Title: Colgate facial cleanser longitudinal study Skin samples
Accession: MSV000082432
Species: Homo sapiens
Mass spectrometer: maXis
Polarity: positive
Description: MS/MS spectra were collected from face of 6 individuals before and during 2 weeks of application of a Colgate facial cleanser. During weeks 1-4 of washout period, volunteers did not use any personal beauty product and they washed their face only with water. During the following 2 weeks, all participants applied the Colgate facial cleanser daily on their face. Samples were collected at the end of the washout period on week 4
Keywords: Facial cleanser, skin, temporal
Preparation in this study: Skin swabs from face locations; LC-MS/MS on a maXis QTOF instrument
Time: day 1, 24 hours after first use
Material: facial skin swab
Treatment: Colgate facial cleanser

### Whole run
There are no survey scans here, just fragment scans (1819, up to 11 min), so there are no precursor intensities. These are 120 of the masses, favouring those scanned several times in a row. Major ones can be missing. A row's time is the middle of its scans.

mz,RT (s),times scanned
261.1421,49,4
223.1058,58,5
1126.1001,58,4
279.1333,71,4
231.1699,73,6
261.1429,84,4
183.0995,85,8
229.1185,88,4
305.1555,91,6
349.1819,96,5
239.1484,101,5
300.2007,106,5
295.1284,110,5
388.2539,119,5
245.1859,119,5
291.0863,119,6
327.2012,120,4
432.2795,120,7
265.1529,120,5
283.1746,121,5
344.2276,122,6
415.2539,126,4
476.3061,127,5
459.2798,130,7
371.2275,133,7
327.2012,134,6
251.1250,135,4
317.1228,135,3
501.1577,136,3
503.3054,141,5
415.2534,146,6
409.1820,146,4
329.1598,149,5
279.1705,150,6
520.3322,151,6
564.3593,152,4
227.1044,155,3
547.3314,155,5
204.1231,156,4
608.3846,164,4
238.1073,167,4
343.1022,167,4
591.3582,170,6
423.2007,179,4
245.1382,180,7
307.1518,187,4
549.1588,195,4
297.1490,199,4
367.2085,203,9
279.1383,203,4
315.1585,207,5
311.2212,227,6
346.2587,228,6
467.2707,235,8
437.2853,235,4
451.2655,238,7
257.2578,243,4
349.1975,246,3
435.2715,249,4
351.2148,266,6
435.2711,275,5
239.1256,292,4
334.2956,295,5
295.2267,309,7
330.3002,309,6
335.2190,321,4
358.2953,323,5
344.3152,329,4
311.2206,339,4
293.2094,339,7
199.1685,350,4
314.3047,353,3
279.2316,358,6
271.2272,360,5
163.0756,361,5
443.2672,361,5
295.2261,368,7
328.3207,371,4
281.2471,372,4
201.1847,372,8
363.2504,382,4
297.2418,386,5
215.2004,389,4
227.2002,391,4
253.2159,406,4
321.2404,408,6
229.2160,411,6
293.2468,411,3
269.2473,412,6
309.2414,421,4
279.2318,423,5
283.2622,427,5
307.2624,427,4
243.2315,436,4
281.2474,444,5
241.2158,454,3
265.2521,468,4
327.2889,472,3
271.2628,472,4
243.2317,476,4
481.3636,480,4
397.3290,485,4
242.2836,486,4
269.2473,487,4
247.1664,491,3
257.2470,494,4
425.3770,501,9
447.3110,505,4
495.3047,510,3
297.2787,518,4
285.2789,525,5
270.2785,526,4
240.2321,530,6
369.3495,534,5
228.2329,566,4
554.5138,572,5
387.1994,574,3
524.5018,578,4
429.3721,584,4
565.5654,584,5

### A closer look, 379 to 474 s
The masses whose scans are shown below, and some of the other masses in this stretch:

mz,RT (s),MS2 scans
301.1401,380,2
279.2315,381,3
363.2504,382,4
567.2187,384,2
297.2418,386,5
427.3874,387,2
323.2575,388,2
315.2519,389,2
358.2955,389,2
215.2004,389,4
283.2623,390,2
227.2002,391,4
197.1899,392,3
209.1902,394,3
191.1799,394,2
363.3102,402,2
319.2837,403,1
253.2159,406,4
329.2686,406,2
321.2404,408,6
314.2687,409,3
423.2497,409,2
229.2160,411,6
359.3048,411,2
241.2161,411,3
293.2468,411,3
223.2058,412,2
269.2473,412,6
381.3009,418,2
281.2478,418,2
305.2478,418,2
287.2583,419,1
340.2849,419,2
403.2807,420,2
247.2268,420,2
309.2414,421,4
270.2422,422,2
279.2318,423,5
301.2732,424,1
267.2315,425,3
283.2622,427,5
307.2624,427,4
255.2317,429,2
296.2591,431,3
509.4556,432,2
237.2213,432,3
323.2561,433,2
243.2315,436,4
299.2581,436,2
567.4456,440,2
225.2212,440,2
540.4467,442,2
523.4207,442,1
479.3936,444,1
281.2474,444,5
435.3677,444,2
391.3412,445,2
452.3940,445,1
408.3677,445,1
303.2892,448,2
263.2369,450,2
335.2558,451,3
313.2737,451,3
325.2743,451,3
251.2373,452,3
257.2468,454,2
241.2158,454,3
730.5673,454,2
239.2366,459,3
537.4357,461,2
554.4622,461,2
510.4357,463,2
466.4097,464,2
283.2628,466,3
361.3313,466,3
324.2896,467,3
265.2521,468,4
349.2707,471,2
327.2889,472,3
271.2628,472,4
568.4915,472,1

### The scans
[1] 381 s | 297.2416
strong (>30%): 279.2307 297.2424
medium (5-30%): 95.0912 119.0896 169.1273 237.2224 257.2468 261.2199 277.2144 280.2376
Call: Ion formula C18H33O3+; adduct and structure open.
Peaks: 297.2424 C18H33O3+ (precursor); 279.2307 C18H31O2+; 261.2199 C18H29O+; 237.2224 C16H29O+

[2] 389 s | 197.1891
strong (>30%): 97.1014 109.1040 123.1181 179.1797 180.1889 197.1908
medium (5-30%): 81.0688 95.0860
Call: Ion formula C13H25O+; adduct and structure open.
Peaks: 197.1908 C13H25O+ (precursor); 179.1797 C13H23+; 123.1181 C9H15+; 97.1014 C7H13+; 95.0860 C7H11+; 81.0688 C6H9+

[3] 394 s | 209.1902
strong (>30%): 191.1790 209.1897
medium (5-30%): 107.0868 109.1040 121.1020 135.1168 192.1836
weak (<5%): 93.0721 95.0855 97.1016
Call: Ion formula C14H25O+; adduct and structure open. Likely class: Fatty Acyls.
Peaks: 209.1897 C14H25O+ (precursor); 191.1790 C14H23+; 135.1168 C10H15+; 121.1020 C9H13+; 107.0868 C8H11+; 97.1016 C7H13+; 95.0855 C7H11+

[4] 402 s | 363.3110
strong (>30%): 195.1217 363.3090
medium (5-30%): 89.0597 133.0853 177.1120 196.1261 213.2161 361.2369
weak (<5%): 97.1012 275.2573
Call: Tentative: 3,6,9,12-Tetraoxatetracosan-1-ol (C20H42O5, [M+H]+), CCCCCCCCCCCCOCCOCCOCCOCCO, or a close isomer. Chain, branch and double-bond positions are not determined.
Peaks: 363.3090 C20H43O5+ (precursor); 275.2573 C16H35O3+; 195.1217 C8H19O5+

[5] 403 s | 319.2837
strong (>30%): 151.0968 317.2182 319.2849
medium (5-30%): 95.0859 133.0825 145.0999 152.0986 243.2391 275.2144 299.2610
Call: C18H39O4+; most likely C18H38O4 as [M+H]+. No structure assigned.
Chance of each structure for C18H38O4 [M+H]+: Triethylene Glycol Monododecyl Ether, CCCCCCCCCCCCOCCOCCOCCO (18%); Tergitol TMN-6, CC(C)CC(C)CC(CC(C)C)OCCOCCOCCO (3%); something else (79%)
Peaks: 319.2849 C18H39O4+ (precursor); 151.0968 C6H15O4+; 95.0859 C7H11+

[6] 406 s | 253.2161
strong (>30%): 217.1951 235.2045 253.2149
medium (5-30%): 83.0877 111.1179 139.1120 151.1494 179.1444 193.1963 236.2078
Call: Ion formula C16H29O2+; adduct and structure open.
Peaks: 253.2149 C16H29O2+ (precursor); 235.2045 C16H27O+; 217.1951 C16H25+; 193.1963 C14H25+; 179.1444 C12H19O+; 151.1494 C11H19+; 139.1120 C9H15O+; 111.1179 C8H15+

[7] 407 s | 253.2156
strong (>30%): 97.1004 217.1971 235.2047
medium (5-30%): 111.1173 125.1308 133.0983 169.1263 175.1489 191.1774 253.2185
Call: Ion formula C16H29O2+; adduct and structure open.
Peaks: 253.2185 C16H29O2+ (precursor); 235.2047 C16H27O+; 217.1971 C16H25+; 175.1489 C13H19+; 111.1173 C8H15+; 97.1004 C7H13+

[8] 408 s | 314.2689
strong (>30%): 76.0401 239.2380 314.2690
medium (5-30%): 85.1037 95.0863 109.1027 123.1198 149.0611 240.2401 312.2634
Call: N-palmitoylglycine, CCCCCCCCCCCCCCCC(=O)NCC(=O)O or a close isomer (C18H35NO3, [M+H]+). Likely class: Carboxylic acids and derivatives.
Peaks: 314.2690 C18H36NO3+ (precursor); 239.2380 C16H31O+; 109.1027 C8H13+; 95.0863 C7H11+; 76.0401 C2H6NO2+

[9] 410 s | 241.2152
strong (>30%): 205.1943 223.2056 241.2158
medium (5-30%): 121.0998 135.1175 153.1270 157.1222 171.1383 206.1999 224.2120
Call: C15H29O2+; most likely C15H28O2 as [M+H]+. No structure assigned.
Peaks: 241.2158 C15H29O2+ (precursor); 223.2056 C15H27O+; 205.1943 C15H25+; 171.1383 C10H19O2+; 157.1222 C9H17O2+; 153.1270 C10H17O+

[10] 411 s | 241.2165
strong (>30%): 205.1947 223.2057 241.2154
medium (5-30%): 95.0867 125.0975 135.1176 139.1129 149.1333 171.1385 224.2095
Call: C15H29O2+; most likely C15H28O2 as [M+H]+. No structure assigned.
Peaks: 241.2154 C15H29O2+ (precursor); 223.2057 C15H27O+; 205.1947 C15H25+; 171.1385 C10H19O2+; 139.1129 C9H15O+; 125.0975 C8H13O+; 95.0867 C7H11+

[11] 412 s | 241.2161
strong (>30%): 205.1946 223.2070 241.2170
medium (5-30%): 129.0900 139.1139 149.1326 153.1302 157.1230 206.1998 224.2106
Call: C15H29O2+; most likely C15H28O2 as [M+H]+. No structure assigned.
Peaks: 241.2170 C15H29O2+ (precursor); 223.2070 C15H27O+; 205.1946 C15H25+; 157.1230 C9H17O2+; 129.0900 C7H13O2+

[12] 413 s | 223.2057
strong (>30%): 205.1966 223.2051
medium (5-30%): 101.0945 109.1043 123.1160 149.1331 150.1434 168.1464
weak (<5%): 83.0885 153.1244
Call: Appears at about the same time as scan 9, and the two masses fit one molecule, C15H28O2, as [M+H]+ there and [M+H-H2O]+ here. The ion is then C15H27O+.
Chance of each structure for C15H26O [M+H]+: Guaiol(-), CC1CCC(C(C)(C)O)CC2=C1CCC2C (43%); CC1CCC2(C)CC23C(O)CC(C)(C)CC13 (5%); Junicedranol, CC1(C)CCCC2(C)C3(C)CCC12CC3O (5%); something else (47%)
Peaks: 223.2051 C15H27O+ (precursor); 205.1966 C15H25+; 149.1331 C11H17+; 123.1160 C9H15+

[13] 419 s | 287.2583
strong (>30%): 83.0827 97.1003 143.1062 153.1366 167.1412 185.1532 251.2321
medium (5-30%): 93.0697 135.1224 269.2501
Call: Ion formula probably C17H35O3+. Some main peaks are unassigned, so the spectrum may be mixed.

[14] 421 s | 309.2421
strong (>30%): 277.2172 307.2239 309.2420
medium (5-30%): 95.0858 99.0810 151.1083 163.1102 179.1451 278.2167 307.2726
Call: Ion formula C19H33O3+; adduct and structure open.
Peaks: 309.2420 C19H33O3+ (precursor); 277.2172 C18H29O2+; 99.0810 C6H11O+; 95.0858 C7H11+

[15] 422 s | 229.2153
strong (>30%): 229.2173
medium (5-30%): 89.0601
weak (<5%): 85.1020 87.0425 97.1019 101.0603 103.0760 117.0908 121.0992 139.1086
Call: Ion formula C14H29O2+; adduct and structure open. Likely class: Fatty Acyls.
Peaks: 229.2173 C14H29O2+ (precursor); 117.0908 C6H13O2+; 103.0760 C5H11O2+; 101.0603 C5H9O2+; 97.1019 C7H13+; 85.1020 C6H13+

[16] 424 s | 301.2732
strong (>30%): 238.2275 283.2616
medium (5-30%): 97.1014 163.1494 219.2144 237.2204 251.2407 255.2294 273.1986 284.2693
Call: Ion formula C18H37O3+; adduct and structure open.
Chance of each structure for C18H36O3 [M+H]+: 2-hydroxyoctadecanoate, CCCCCCCCCCCCCCCCC(O)C(=O)O (10%); something else (90%)
Peaks: 283.2616 C18H35O2+; 237.2204 C16H29O+; 163.1494 C12H19+; 97.1014 C7H13+

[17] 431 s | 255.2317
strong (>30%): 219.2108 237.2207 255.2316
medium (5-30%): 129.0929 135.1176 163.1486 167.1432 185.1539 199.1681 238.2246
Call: Ion formula C16H31O2+; adduct and structure open.
Peaks: 255.2316 C16H31O2+ (precursor); 237.2207 C16H29O+; 219.2108 C16H27+; 199.1681 C12H23O2+; 185.1539 C11H21O2+; 167.1432 C11H19O+; 135.1176 C10H15+

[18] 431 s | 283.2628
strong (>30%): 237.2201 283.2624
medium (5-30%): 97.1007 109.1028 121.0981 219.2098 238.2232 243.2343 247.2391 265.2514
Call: Ion formula C18H35O2+; adduct and structure open.
Peaks: 283.2624 C18H35O2+ (precursor); 265.2514 C18H33O+; 243.2343 C15H31O2+; 237.2201 C16H29O+; 219.2098 C16H27+; 97.1007 C7H13+

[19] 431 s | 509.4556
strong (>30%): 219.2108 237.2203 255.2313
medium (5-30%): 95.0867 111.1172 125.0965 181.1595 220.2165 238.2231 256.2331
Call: Ion formula C32H61O4+; adduct and structure open.
Peaks: 255.2313 C16H31O2+; 237.2203 C16H29O+; 219.2108 C16H27+; 181.1595 C12H21O+; 125.0965 C8H13O+; 111.1172 C8H15+; 95.0867 C7H11+

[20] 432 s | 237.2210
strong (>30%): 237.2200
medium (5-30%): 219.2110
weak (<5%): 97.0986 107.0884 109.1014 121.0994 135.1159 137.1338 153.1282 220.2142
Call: Ion formula C16H29O+; adduct and structure open.
Peaks: 237.2200 C16H29O+ (precursor); 219.2110 C16H27+; 153.1282 C10H17O+; 137.1338 C10H17+; 135.1159 C10H15+; 109.1014 C8H13+

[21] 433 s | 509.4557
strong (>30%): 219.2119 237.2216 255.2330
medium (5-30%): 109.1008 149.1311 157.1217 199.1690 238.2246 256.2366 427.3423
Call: Ion formula C32H61O4+; adduct and structure open.
Peaks: 255.2330 C16H31O2+; 237.2216 C16H29O+; 219.2119 C16H27+; 199.1690 C12H23O2+; 157.1217 C9H17O2+; 109.1008 C8H13+

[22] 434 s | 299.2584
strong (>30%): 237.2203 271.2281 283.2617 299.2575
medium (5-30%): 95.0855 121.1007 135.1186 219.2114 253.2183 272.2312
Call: Ion formula C18H35O3+; adduct and structure open.
Peaks: 299.2575 C18H35O3+ (precursor); 271.2281 C16H31O3+; 253.2183 C16H29O2+; 237.2203 C16H29O+; 219.2114 C16H27+; 121.1007 C9H13+; 95.0855 C7H11+

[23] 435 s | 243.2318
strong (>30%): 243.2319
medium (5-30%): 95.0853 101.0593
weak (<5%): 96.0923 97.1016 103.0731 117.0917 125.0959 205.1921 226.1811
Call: Ion formula C15H31O2+; adduct and structure open.
Chance of each structure for C15H30O2 [M+H]+: Methyl tetradecanoate, CCCCCCCCCCCCCC(=O)OC (24%); methyl 7,11-dimethyldodecanoate, COC(=O)CCCCCC(C)CCCC(C)C (6%); 2,12-dimethyltridecanoic acid, CC(C)CCCCCCCCCC(C)C(=O)O (5%); something else (65%)
Peaks: 243.2319 C15H31O2+ (precursor); 125.0959 C8H13O+; 117.0917 C6H13O2+; 101.0593 C5H9O2+; 97.1016 C7H13+; 95.0853 C7H11+

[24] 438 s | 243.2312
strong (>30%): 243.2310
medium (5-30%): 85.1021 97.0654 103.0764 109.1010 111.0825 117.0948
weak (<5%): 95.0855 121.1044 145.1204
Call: C15H31O2+; most likely C15H30O2 as [M+H]+. No structure assigned. Likely class: Fatty Acyls.
Chance of each structure for C15H30O2 [M+H]+: Methyl tetradecanoate, CCCCCCCCCCCCCC(=O)OC (38%); Tridecyl acetate, CCCCCCCCCCCCCOC(C)=O (3%); something else (59%)
Peaks: 243.2310 C15H31O2+ (precursor); 109.1010 C8H13+; 103.0764 C5H11O2+; 97.0654 C6H9O+; 95.0855 C7H11+; 85.1021 C6H13+

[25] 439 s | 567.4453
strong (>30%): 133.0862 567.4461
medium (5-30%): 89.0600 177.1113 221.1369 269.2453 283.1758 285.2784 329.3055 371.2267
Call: C30H63O9+; most likely C30H62O9 as [M+H]+. No structure assigned. Likely class: Organooxygen compounds.
Chance of each structure for C30H62O9 [M+H]+: CCCCCCCCCCCCCCOCCOCCOCCOCCOCCOCCOCCOCCO (49%); something else (51%)
Peaks: 567.4461 C30H63O9+ (precursor); 371.2267 C16H35O9+; 329.3055 C20H41O3+; 285.2784 C18H37O2+; 283.1758 C12H27O7+; 177.1113 C8H17O4+; 133.0862 C6H13O3+; 89.0600 C4H9O2+

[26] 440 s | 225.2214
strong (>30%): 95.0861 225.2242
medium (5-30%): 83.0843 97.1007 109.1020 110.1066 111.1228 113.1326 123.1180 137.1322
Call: Appears at about the same time as scan 24, and the two masses fit one molecule, C15H30O2, as [M+H]+ there and [M+H-H2O]+ here. That would make the ion C15H29O+.
Peaks: 225.2242 C15H29O+ (precursor); 137.1322 C10H17+; 123.1180 C9H15+; 113.1326 C8H17+; 109.1020 C8H13+; 97.1007 C7H13+; 95.0861 C7H11+

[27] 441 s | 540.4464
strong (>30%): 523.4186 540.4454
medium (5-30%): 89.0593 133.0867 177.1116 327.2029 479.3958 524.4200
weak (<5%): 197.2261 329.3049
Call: Tentatively CCCCCCCCCCCCCCOCCOCCOCCOCCOCCOCCOCCO or a related isomer (C28H58O8, [M+NH4]+).
Peaks: 540.4454 C28H62NO8+ (precursor); 523.4186 C28H59O8+; 479.3958 C26H55O7+; 327.2029 C14H31O8+; 197.2261 C14H29+

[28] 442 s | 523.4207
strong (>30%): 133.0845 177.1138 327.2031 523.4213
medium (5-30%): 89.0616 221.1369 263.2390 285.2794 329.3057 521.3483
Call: Comes out with scan 27, and together they fit one molecule, C28H58O8, as [M+NH4]+ there and [M+H]+ here. That would make the ion C28H59O8+.
Chance of each structure for C28H58O8 [M+H]+: CCCCCCCCCCCCCCOCCOCCOCCOCCOCCOCCOCCO (45%); something else (55%)
Peaks: 523.4213 C28H59O8+ (precursor); 329.3057 C20H41O3+; 327.2031 C14H31O8+; 285.2794 C18H37O2+; 263.2390 C18H31O+

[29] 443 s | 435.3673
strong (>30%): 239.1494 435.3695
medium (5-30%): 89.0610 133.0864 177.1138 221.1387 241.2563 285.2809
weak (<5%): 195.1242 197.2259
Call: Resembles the [M+H]+ spectrum of Laureth-5 (CCCCCCCCCCCCOCCOCCOCCOCCOCCO, m/z 407.3367); the precursor differs by +C2H4. 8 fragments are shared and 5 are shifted. Likely C24H50O6, observed as [M+H]+. The scaffold is a hypothesis.
Peaks: 435.3695 C24H51O6+ (precursor); 239.1494 C10H23O6+; 197.2259 C14H29+; 195.1242 C8H19O5+

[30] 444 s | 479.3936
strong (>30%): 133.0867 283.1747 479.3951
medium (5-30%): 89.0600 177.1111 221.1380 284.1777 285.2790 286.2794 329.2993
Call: C26H55O7+; most likely C26H54O7 as [M+H]+. No structure assigned. Likely class: Organooxygen compounds.
Chance of each structure for C26H54O7 [M+H]+: 3,6,9,12,15,18-Hexaoxadotriacontan-1-ol, CCCCCCCCCCCCCCOCCOCCOCCOCCOCCOCCO (47%); something else (53%)
Peaks: 479.3951 C26H55O7+ (precursor); 285.2790 C18H37O2+; 283.1747 C12H27O7+

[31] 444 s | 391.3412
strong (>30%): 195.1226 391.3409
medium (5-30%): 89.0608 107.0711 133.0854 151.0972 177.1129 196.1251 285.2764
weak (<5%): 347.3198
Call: C22H47O5+; most likely C22H46O5 as [M+H]+. No structure assigned. Likely class: Organooxygen compounds.
Chance of each structure for C22H46O5 [M+H]+: 2-[2-[2-(2-tetradecoxyethoxy)ethoxy]ethoxy]ethanol, CCCCCCCCCCCCCCOCCOCCOCCOCCO (48%); something else (52%)
Peaks: 391.3409 C22H47O5+ (precursor); 195.1226 C8H19O5+; 151.0972 C6H15O4+; 107.0711 C4H11O3+

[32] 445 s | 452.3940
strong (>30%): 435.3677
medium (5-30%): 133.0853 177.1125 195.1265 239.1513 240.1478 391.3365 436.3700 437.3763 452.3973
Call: Elutes with scan 29, and together they fit one molecule, C24H50O6, as [M+H]+ there and [M+NH4]+ here. Tentatively CCCCCCCCCCCCCCOCCOCCOCCOCCOCCO or a related isomer (C24H50O6, [M+NH4]+). Likely class: Organooxygen compounds.
Peaks: 452.3973 C24H54NO6+ (precursor); 435.3677 C24H51O6+

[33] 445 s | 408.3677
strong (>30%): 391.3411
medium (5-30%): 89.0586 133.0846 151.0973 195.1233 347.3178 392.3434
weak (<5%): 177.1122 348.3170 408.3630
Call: Comes out with scan 31, and together they fit one molecule, C22H46O5, as [M+H]+ there and [M+NH4]+ here. Tentatively 2-[2-[2-(2-tetradecoxyethoxy)ethoxy]ethoxy]ethanol, CCCCCCCCCCCCCCOCCOCCOCCOCCO or a related isomer (C22H46O5, [M+NH4]+). Likely class: Organooxygen compounds.
Peaks: 391.3411 C22H47O5+; 347.3178 C20H43O4+; 195.1233 C8H19O5+; 151.0973 C6H15O4+

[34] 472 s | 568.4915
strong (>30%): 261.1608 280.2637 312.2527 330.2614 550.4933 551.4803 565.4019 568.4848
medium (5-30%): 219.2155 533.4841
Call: Unknown.

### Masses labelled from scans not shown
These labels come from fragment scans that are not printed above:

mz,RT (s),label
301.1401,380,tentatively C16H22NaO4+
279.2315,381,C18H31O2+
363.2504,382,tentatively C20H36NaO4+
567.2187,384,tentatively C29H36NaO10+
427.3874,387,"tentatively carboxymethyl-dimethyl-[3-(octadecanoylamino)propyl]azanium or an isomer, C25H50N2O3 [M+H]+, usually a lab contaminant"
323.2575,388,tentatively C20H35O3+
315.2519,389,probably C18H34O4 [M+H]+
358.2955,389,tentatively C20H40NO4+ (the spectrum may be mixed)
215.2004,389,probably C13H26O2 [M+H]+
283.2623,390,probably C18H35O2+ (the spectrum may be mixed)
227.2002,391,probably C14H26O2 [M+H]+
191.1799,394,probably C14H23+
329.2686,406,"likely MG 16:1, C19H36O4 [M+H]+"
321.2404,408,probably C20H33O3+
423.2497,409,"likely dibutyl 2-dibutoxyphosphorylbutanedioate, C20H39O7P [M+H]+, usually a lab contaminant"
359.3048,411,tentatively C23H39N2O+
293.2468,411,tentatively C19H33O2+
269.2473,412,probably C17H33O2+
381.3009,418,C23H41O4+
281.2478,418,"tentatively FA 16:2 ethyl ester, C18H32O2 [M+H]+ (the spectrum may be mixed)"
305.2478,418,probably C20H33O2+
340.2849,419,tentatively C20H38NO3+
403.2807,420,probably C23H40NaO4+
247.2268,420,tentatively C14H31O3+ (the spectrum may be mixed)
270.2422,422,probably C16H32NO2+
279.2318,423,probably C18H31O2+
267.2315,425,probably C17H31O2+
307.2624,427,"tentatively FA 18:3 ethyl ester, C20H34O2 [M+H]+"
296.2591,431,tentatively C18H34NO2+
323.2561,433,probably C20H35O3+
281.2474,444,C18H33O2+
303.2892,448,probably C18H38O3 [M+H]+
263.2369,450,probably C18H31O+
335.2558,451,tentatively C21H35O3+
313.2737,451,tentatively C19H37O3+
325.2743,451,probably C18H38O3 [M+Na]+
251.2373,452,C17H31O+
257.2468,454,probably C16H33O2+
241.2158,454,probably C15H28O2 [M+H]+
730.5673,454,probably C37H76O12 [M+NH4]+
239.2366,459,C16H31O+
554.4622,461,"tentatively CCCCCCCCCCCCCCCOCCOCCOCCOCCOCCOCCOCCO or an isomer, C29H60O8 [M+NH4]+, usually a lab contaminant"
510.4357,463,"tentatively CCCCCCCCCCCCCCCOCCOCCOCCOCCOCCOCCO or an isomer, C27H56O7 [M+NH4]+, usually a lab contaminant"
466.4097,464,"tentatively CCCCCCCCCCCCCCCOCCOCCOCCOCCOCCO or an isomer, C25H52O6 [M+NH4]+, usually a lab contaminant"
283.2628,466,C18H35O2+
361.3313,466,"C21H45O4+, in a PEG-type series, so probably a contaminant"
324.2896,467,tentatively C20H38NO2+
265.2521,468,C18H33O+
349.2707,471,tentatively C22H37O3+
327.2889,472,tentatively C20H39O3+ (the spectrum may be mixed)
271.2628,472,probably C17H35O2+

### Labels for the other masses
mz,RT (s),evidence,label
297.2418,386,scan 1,C18H33O3+
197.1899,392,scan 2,C13H25O+
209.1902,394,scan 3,C14H25O+
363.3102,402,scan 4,"tentatively 3,6,9,12-Tetraoxatetracosan-1-ol or an isomer, C20H42O5 [M+H]+, usually a lab contaminant"
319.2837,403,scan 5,probably C18H38O4 [M+H]+
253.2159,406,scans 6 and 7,C16H29O2+
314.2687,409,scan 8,"N-palmitoylglycine or an isomer, C18H35NO3 [M+H]+"
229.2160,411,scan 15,C14H29O2+
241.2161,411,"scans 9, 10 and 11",probably C15H28O2 [M+H]+
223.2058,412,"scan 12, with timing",probably [M+H-H2O]+ of the molecule that gives 241.2161 (C15H28O2)
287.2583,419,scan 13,tentatively C17H35O3+ (the spectrum may be mixed)
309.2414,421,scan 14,C19H33O3+
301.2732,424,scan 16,C18H37O3+
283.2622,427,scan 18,C18H35O2+
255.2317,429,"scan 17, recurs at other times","C16H31O2+ (perhaps background, or a peak's tail)"
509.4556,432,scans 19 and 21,C32H61O4+
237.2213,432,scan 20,C16H29O+
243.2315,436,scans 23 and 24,probably C15H30O2 [M+H]+
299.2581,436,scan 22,C18H35O3+
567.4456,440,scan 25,"probably C30H62O9 [M+H]+, in a PEG-type series, so probably a contaminant"
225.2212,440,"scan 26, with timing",probably [M+H-H2O]+ of the molecule that gives 243.2315 (C15H30O2)
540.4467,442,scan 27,"tentatively CCCCCCCCCCCCCCOCCOCCOCCOCCOCCOCCOCCO or an isomer, C28H58O8 [M+NH4]+, usually a lab contaminant"
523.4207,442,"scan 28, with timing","probably [M+H]+ of the molecule that gives 540.4467 (tentatively CCCCCCCCCCCCCCOCCOCCOCCOCCOCCOCCOCCO or an isomer), usually a lab contaminant"
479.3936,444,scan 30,"probably C26H54O7 [M+H]+, in a PEG-type series, so probably a contaminant"
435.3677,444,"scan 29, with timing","probably [M+H]+ of the molecule that gives 452.3940 (tentatively CCCCCCCCCCCCCCOCCOCCOCCOCCOCCO or an isomer), usually a lab contaminant"
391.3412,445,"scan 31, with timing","probably [M+H]+ of the molecule that gives 408.3677 (C22H46O5), usually a lab contaminant"
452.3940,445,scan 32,"tentatively CCCCCCCCCCCCCCOCCOCCOCCOCCOCCO or an isomer, C24H50O6 [M+NH4]+, usually a lab contaminant"
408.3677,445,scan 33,"tentatively 2-[2-[2-(2-tetradecoxyethoxy)ethoxy]ethoxy]ethanol or an isomer, C22H46O5 [M+NH4]+, usually a lab contaminant"
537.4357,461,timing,"probably [M+H]+ of the molecule that gives 554.4622 (tentatively CCCCCCCCCCCCCCCOCCOCCOCCOCCOCCOCCOCCO or an isomer), usually a lab contaminant"
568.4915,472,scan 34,no label

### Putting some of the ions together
- At 411 s, 2 masses probably come from one molecule, C15H28O2: 241.2161 [M+H]+ and 223.2058 [M+H-H2O]+.
- At 436 s, 2 masses probably come from one molecule, C15H30O2: 243.2315 [M+H]+ and 225.2212 [M+H-H2O]+.
- At 442 s, 2 masses probably come from one molecule, tentatively CCCCCCCCCCCCCCOCCOCCOCCOCCOCCOCCOCCO or an isomer (C28H58O8), usually a lab contaminant: 540.4467 [M+NH4]+ and 523.4207 [M+H]+.
- At 445 s, 2 masses probably come from one molecule, tentatively CCCCCCCCCCCCCCOCCOCCOCCOCCOCCO or an isomer (C24H50O6), usually a lab contaminant: 452.3940 [M+NH4]+ and 435.3677 [M+H]+.
- At 445 s, 2 masses probably come from one molecule, tentatively 2-[2-[2-(2-tetradecoxyethoxy)ethoxy]ethoxy]ethanol or an isomer (C22H46O5), usually a lab contaminant: 408.3677 [M+NH4]+ and 391.3412 [M+H]+.
- At 461 s, 2 masses probably come from one molecule, tentatively CCCCCCCCCCCCCCCOCCOCCOCCOCCOCCOCCOCCO or an isomer (C29H60O8), usually a lab contaminant: 554.4622 [M+NH4]+ and 537.4357 [M+H]+.